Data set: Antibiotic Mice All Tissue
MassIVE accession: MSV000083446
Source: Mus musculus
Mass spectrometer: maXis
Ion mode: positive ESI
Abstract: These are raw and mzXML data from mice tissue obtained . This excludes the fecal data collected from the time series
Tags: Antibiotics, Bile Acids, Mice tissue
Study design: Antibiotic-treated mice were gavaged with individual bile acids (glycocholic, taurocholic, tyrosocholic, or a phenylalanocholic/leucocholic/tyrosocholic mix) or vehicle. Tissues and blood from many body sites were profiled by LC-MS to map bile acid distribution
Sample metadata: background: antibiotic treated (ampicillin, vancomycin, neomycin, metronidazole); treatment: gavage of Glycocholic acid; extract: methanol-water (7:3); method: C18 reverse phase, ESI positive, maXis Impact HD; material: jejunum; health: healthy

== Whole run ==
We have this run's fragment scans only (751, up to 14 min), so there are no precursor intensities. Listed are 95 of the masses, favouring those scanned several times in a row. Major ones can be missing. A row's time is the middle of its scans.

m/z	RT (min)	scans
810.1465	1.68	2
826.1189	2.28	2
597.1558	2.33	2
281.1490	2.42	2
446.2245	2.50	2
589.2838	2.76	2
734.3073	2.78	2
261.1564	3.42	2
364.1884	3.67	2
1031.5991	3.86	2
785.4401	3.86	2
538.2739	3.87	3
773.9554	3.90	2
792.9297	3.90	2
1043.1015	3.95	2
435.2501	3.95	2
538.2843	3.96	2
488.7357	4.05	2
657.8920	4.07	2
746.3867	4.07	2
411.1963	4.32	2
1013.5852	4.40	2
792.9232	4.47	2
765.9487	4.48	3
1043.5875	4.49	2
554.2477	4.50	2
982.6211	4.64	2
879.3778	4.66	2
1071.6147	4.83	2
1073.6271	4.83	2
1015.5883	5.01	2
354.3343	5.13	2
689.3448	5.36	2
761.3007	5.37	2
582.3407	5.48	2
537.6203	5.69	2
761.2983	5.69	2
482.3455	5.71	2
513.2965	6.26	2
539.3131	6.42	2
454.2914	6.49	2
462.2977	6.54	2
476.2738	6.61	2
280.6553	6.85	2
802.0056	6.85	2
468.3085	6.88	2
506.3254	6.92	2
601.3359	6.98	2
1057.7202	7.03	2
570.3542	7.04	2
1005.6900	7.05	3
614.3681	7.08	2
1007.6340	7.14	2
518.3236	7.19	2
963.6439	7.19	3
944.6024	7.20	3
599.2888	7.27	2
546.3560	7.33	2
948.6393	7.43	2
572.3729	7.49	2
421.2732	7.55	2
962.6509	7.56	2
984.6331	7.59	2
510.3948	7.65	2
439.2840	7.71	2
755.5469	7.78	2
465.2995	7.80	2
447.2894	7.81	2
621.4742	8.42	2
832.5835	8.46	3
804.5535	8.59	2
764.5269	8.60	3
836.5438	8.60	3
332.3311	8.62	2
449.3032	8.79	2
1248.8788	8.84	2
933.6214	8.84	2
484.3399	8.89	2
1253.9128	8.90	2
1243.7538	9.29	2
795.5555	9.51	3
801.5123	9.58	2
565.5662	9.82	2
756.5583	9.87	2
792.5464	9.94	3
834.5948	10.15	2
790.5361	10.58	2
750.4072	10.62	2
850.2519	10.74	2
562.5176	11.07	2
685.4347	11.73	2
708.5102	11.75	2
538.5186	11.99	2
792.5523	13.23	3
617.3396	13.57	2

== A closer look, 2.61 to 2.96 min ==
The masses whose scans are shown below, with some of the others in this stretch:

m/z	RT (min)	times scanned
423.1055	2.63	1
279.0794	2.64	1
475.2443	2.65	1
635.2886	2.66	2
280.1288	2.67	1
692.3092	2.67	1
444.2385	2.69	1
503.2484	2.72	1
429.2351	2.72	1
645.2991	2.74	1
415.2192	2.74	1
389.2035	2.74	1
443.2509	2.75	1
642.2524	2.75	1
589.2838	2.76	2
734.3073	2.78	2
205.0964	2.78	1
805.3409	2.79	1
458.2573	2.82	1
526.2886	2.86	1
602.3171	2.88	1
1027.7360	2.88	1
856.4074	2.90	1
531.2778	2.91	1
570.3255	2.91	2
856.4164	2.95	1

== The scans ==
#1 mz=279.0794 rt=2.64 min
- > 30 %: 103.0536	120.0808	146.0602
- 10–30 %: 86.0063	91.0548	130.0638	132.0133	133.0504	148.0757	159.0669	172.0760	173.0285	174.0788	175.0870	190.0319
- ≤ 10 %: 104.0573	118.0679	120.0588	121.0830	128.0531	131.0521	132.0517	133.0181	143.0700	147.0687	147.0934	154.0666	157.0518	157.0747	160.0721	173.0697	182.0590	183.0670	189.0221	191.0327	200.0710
Fragments: 148.0757 C9H10NO+, 146.0602 C9H8NO+, 120.0808 C8H10N+, 103.0536 C8H7+. Tentative composition C13H15N2O3S+. (p = 0.66).
Candidates for C13H14N2O3S [M+H]+, with the chance of each: O=C(O)C1CSC(Cc2c[nH]c3ccc(O)cc23)N1, p=40%; N#CCSCC(=O)NC(Cc1ccccc1)C(=O)O, p=6%; other, p=54%

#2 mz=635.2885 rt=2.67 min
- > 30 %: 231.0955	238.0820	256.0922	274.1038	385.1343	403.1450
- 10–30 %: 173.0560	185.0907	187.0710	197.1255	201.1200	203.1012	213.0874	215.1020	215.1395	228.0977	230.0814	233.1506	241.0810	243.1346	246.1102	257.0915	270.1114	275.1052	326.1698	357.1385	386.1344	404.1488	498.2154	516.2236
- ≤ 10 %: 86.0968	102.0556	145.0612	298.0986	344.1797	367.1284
Ion C25H43N6O13+, likely [M+H]+ of C25H42N6O13; structure open. (p = 0.95)

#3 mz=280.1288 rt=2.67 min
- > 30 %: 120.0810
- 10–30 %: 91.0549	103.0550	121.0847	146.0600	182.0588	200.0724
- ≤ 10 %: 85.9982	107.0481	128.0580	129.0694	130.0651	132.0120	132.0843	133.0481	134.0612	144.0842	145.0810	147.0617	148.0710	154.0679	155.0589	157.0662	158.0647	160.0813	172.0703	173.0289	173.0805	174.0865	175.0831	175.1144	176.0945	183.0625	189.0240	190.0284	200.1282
[M+H]+ of C13H17N3O4; probably asparaginyl-phenylalanine, NC(=O)CC(N)C(=O)NC(Cc1ccccc1)C(=O)O or a near isomer. (p = 0.82).
Candidates for C13H17N3O4 [M+H]+, with the chance of each: asparaginyl-phenylalanine, NC(=O)CC(N)C(=O)NC(Cc1ccccc1)C(=O)O, p=26%; NC(=O)C(Cc1ccccc1)NC(=O)C(N)CC(=O)O, p=9%; other, p=65%

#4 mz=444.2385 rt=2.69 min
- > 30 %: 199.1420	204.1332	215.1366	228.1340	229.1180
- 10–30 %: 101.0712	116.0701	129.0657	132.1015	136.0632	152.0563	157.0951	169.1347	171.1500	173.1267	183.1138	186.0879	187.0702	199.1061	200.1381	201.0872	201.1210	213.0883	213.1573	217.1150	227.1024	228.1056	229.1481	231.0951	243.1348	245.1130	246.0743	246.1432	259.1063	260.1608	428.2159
Fragments with one fitting formula: 116.0701 C5H10NO2+, 101.0712 C4H9N2O+.

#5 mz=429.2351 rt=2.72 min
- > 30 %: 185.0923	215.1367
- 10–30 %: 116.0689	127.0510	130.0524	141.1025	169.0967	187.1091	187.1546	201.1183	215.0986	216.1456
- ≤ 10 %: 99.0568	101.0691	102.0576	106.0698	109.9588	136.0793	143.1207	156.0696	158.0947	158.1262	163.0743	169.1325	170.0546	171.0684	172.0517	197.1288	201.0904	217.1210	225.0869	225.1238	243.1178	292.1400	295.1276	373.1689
Tentative composition C19H33N4O7+. This scan alone may not settle the call. (p = 0.72)

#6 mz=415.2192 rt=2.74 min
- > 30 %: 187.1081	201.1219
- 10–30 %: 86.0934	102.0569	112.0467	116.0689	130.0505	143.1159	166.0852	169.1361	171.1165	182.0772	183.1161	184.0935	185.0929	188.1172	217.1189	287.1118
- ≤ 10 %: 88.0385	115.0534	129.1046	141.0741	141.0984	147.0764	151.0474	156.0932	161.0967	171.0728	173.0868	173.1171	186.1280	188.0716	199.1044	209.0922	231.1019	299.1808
Ion C18H31N4O7+, likely [M+H]+ of C18H30N4O7; structure open. (p = 0.92). Class: Polypeptides. This scan alone may not settle the call.
Candidates for C18H30N4O7 [M+H]+, with the chance of each: CCC(C)C(NC(=O)C(N)CC(=O)O)C(=O)N1CCCC1C(=O)NC(C)C(=O)O (in silico), p=7%; CC(C)CC(NC(=O)C(N)CC(=O)O)C(=O)N1CCCC1C(=O)NC(C)C(=O)O (in silico), p=4%; other, p=89%

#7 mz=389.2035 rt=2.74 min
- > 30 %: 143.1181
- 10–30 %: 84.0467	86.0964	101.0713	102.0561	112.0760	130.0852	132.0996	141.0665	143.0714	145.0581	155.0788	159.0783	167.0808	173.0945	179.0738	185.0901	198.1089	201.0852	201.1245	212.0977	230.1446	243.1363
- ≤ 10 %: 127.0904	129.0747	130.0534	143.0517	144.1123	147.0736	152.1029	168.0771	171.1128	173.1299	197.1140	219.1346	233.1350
Fragments with one fitting formula: 102.0561 C4H8NO2+, 101.0713 C4H9N2O+, 86.0964 C5H12N+.

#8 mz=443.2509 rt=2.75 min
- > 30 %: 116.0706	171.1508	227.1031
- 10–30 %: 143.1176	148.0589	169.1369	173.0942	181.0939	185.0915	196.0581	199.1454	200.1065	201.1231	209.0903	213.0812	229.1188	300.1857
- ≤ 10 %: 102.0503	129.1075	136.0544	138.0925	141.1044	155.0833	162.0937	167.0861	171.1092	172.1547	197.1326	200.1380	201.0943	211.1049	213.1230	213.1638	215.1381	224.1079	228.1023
Ion C20H35N4O7+, likely [M+H]+ of C20H34N4O7; structure open. This scan alone may not settle the call. (p = 0.88).
Candidates for C20H34N4O7 [M+H]+, with the chance of each: CC(C)C(N)C(=O)NC(C(=O)NC(CCC(=O)O)C(=O)N1CCCC1C(=O)O)C(C)C (in silico), p=12%; CCC(C)C(NC(=O)C(C)(C)N)C(=O)NC(CCC(=O)O)C(=O)N1CCCC1C(=O)O (in silico), p=3%; other, p=85%

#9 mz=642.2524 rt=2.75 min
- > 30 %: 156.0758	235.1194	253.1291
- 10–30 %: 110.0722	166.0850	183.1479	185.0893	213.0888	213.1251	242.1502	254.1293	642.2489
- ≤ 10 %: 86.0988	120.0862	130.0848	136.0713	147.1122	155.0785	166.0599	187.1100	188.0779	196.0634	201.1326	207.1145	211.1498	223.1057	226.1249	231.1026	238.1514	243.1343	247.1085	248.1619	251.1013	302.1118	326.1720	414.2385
Ion C29H36N7O10+, likely [M+H]+ of C29H35N7O10; structure open. This scan alone may not settle the call. (p = 0.92).
Candidates for C29H35N7O10 [M+H]+, with the chance of each: O=C(O)CC(NC(=O)C(Cc1ccc(O)cc1)NC(=O)C1CCC(=O)N1)C(=O)N1CCCC1C(=O)NC(Cc1cnc[nH]1)C(=O)O (in silico), p=20%; other, p=80%

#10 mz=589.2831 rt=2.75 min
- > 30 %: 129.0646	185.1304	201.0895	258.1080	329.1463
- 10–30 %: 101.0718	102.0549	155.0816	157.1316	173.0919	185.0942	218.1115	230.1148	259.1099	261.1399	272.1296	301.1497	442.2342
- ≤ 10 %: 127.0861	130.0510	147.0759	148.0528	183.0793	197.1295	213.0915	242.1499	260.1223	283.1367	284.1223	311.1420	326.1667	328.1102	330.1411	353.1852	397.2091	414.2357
Ion C24H41N6O11+, likely [M+H]+ of C24H40N6O11; structure open. (p = 0.94)

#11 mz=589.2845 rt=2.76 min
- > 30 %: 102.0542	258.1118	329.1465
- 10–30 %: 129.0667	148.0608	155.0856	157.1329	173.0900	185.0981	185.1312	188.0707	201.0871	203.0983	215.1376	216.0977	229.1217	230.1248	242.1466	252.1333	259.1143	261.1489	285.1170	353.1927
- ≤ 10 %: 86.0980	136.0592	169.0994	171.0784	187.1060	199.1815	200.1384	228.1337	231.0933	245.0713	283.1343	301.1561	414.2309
Ion C24H41N6O11+, likely [M+H]+ of C24H40N6O11; structure open. This scan alone may not settle the call. (p = 0.89)

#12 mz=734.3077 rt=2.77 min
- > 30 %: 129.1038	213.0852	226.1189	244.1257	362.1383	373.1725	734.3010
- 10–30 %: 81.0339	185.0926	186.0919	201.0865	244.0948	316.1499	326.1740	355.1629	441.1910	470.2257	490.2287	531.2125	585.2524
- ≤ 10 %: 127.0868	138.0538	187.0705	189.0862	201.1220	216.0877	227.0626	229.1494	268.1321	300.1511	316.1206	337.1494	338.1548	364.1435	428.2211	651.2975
Ion C29H48N7O13S+, likely [M+H]+ of C29H47N7O13S; structure open. This scan alone may not settle the call. (p = 0.83)

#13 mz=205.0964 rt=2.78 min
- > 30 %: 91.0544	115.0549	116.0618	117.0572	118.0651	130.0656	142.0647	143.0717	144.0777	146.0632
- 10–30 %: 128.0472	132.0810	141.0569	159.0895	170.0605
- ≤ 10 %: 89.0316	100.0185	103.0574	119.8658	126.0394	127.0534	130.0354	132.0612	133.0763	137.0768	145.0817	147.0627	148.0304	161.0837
Ion C11H13N2O2+, likely [M+H]+ of C11H12N2O2; structure open. (p = 0.86)

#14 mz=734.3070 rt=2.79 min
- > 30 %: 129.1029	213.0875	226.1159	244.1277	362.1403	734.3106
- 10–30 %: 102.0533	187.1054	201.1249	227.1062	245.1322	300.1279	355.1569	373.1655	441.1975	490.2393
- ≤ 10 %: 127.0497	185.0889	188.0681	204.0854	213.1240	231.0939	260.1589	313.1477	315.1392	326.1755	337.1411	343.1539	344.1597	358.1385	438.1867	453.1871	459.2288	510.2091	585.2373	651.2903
Ion C29H48N7O13S+, likely [M+H]+ of C29H47N7O13S; structure open. This scan alone may not settle the call. (p = 0.81)

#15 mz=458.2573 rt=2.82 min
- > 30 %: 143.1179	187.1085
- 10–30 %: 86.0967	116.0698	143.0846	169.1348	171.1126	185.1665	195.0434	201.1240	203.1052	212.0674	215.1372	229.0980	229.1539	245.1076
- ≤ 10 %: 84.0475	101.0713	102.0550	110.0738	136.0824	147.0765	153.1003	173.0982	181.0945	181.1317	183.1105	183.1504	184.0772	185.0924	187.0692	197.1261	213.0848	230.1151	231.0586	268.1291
Fragments with one fitting formula: 116.0698 C5H10NO2+, 102.0550 C4H8NO2+, 101.0713 C4H9N2O+, 86.0967 C5H12N+.

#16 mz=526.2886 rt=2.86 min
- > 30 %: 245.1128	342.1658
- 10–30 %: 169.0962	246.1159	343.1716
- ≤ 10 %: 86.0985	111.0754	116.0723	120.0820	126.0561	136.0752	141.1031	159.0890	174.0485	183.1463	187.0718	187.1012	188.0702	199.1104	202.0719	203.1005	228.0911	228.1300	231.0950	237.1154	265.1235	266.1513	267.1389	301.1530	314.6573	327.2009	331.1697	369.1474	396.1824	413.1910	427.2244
Tentative composition C24H40N5O8+. This scan alone may not settle the call. (p = 0.72).
Candidates for C24H39N5O8 [M+H]+, with the chance of each: CCC(C)C(N)C(=O)NC(C)C(=O)N1CCCC1C(=O)N1CCCC1C(=O)NC(CCC(=O)O)C(=O)O, p=13%; CCC(C)C(NC(=O)C(C)N)C(=O)N1CCCC1C(=O)N1CCCC1C(=O)NC(CCC(=O)O)C(=O)O (in silico), p=3%; other, p=84%

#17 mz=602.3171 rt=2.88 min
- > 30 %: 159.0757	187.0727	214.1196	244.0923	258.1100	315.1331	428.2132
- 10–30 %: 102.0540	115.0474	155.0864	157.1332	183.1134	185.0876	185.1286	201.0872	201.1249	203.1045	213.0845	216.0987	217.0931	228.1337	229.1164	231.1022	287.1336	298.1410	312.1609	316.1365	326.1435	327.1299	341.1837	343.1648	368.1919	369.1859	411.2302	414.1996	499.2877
Ion C25H44N7O10+, likely [M+H]+ of C25H43N7O10; structure open. This scan alone may not settle the call. (p = 0.84)

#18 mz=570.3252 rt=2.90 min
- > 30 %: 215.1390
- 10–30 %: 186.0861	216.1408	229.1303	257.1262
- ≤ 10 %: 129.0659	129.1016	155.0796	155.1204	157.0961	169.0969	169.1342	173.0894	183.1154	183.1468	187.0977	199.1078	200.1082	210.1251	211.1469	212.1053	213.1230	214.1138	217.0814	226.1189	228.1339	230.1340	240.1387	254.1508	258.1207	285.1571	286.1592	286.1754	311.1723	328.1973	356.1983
Ion C25H44N7O8+, likely [M+H]+ of C25H43N7O8; structure open. (p = 0.73)

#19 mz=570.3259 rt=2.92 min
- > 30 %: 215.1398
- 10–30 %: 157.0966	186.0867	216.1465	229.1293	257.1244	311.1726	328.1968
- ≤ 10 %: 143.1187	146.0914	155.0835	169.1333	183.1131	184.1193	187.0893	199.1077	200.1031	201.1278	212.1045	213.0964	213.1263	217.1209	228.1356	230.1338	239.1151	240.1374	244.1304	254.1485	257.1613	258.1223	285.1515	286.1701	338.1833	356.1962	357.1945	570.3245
Fragment formulas: 229.1293 C9H17N4O3+, 216.1465 C8H18N5O2+, 215.1398 C10H19N2O3+, 186.0867 C7H12N3O3+, 183.1131 C9H15N2O2+, 157.0966 C7H13N2O2+. Ion C25H44N7O8+, likely [M+H]+ of C25H43N7O8; structure open. (p = 0.73)

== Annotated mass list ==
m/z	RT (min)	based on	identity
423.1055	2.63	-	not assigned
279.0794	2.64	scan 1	tentatively C13H15N2O3S+
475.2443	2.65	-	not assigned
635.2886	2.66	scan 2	probably C25H42N6O13 [M+H]+
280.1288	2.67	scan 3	likely asparaginyl-phenylalanine or an isomer, C13H17N3O4 [M+H]+
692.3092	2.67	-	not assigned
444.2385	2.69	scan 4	not assigned
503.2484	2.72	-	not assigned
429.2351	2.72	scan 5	tentatively C19H33N4O7+
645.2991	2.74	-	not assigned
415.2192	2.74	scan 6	probably C18H30N4O7 [M+H]+
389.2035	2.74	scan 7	not assigned
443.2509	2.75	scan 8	probably C20H34N4O7 [M+H]+
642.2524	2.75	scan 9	probably C29H35N7O10 [M+H]+
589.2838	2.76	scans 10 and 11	probably C24H40N6O11 [M+H]+
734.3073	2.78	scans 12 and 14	probably C29H47N7O13S [M+H]+
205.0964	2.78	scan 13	probably C11H12N2O2 [M+H]+
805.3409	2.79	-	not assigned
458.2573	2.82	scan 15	not assigned
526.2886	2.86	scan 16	tentatively C24H40N5O8+
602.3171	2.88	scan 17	probably C25H43N7O10 [M+H]+
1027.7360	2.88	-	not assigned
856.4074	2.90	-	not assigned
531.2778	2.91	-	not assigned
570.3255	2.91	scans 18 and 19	probably C25H43N7O8 [M+H]+
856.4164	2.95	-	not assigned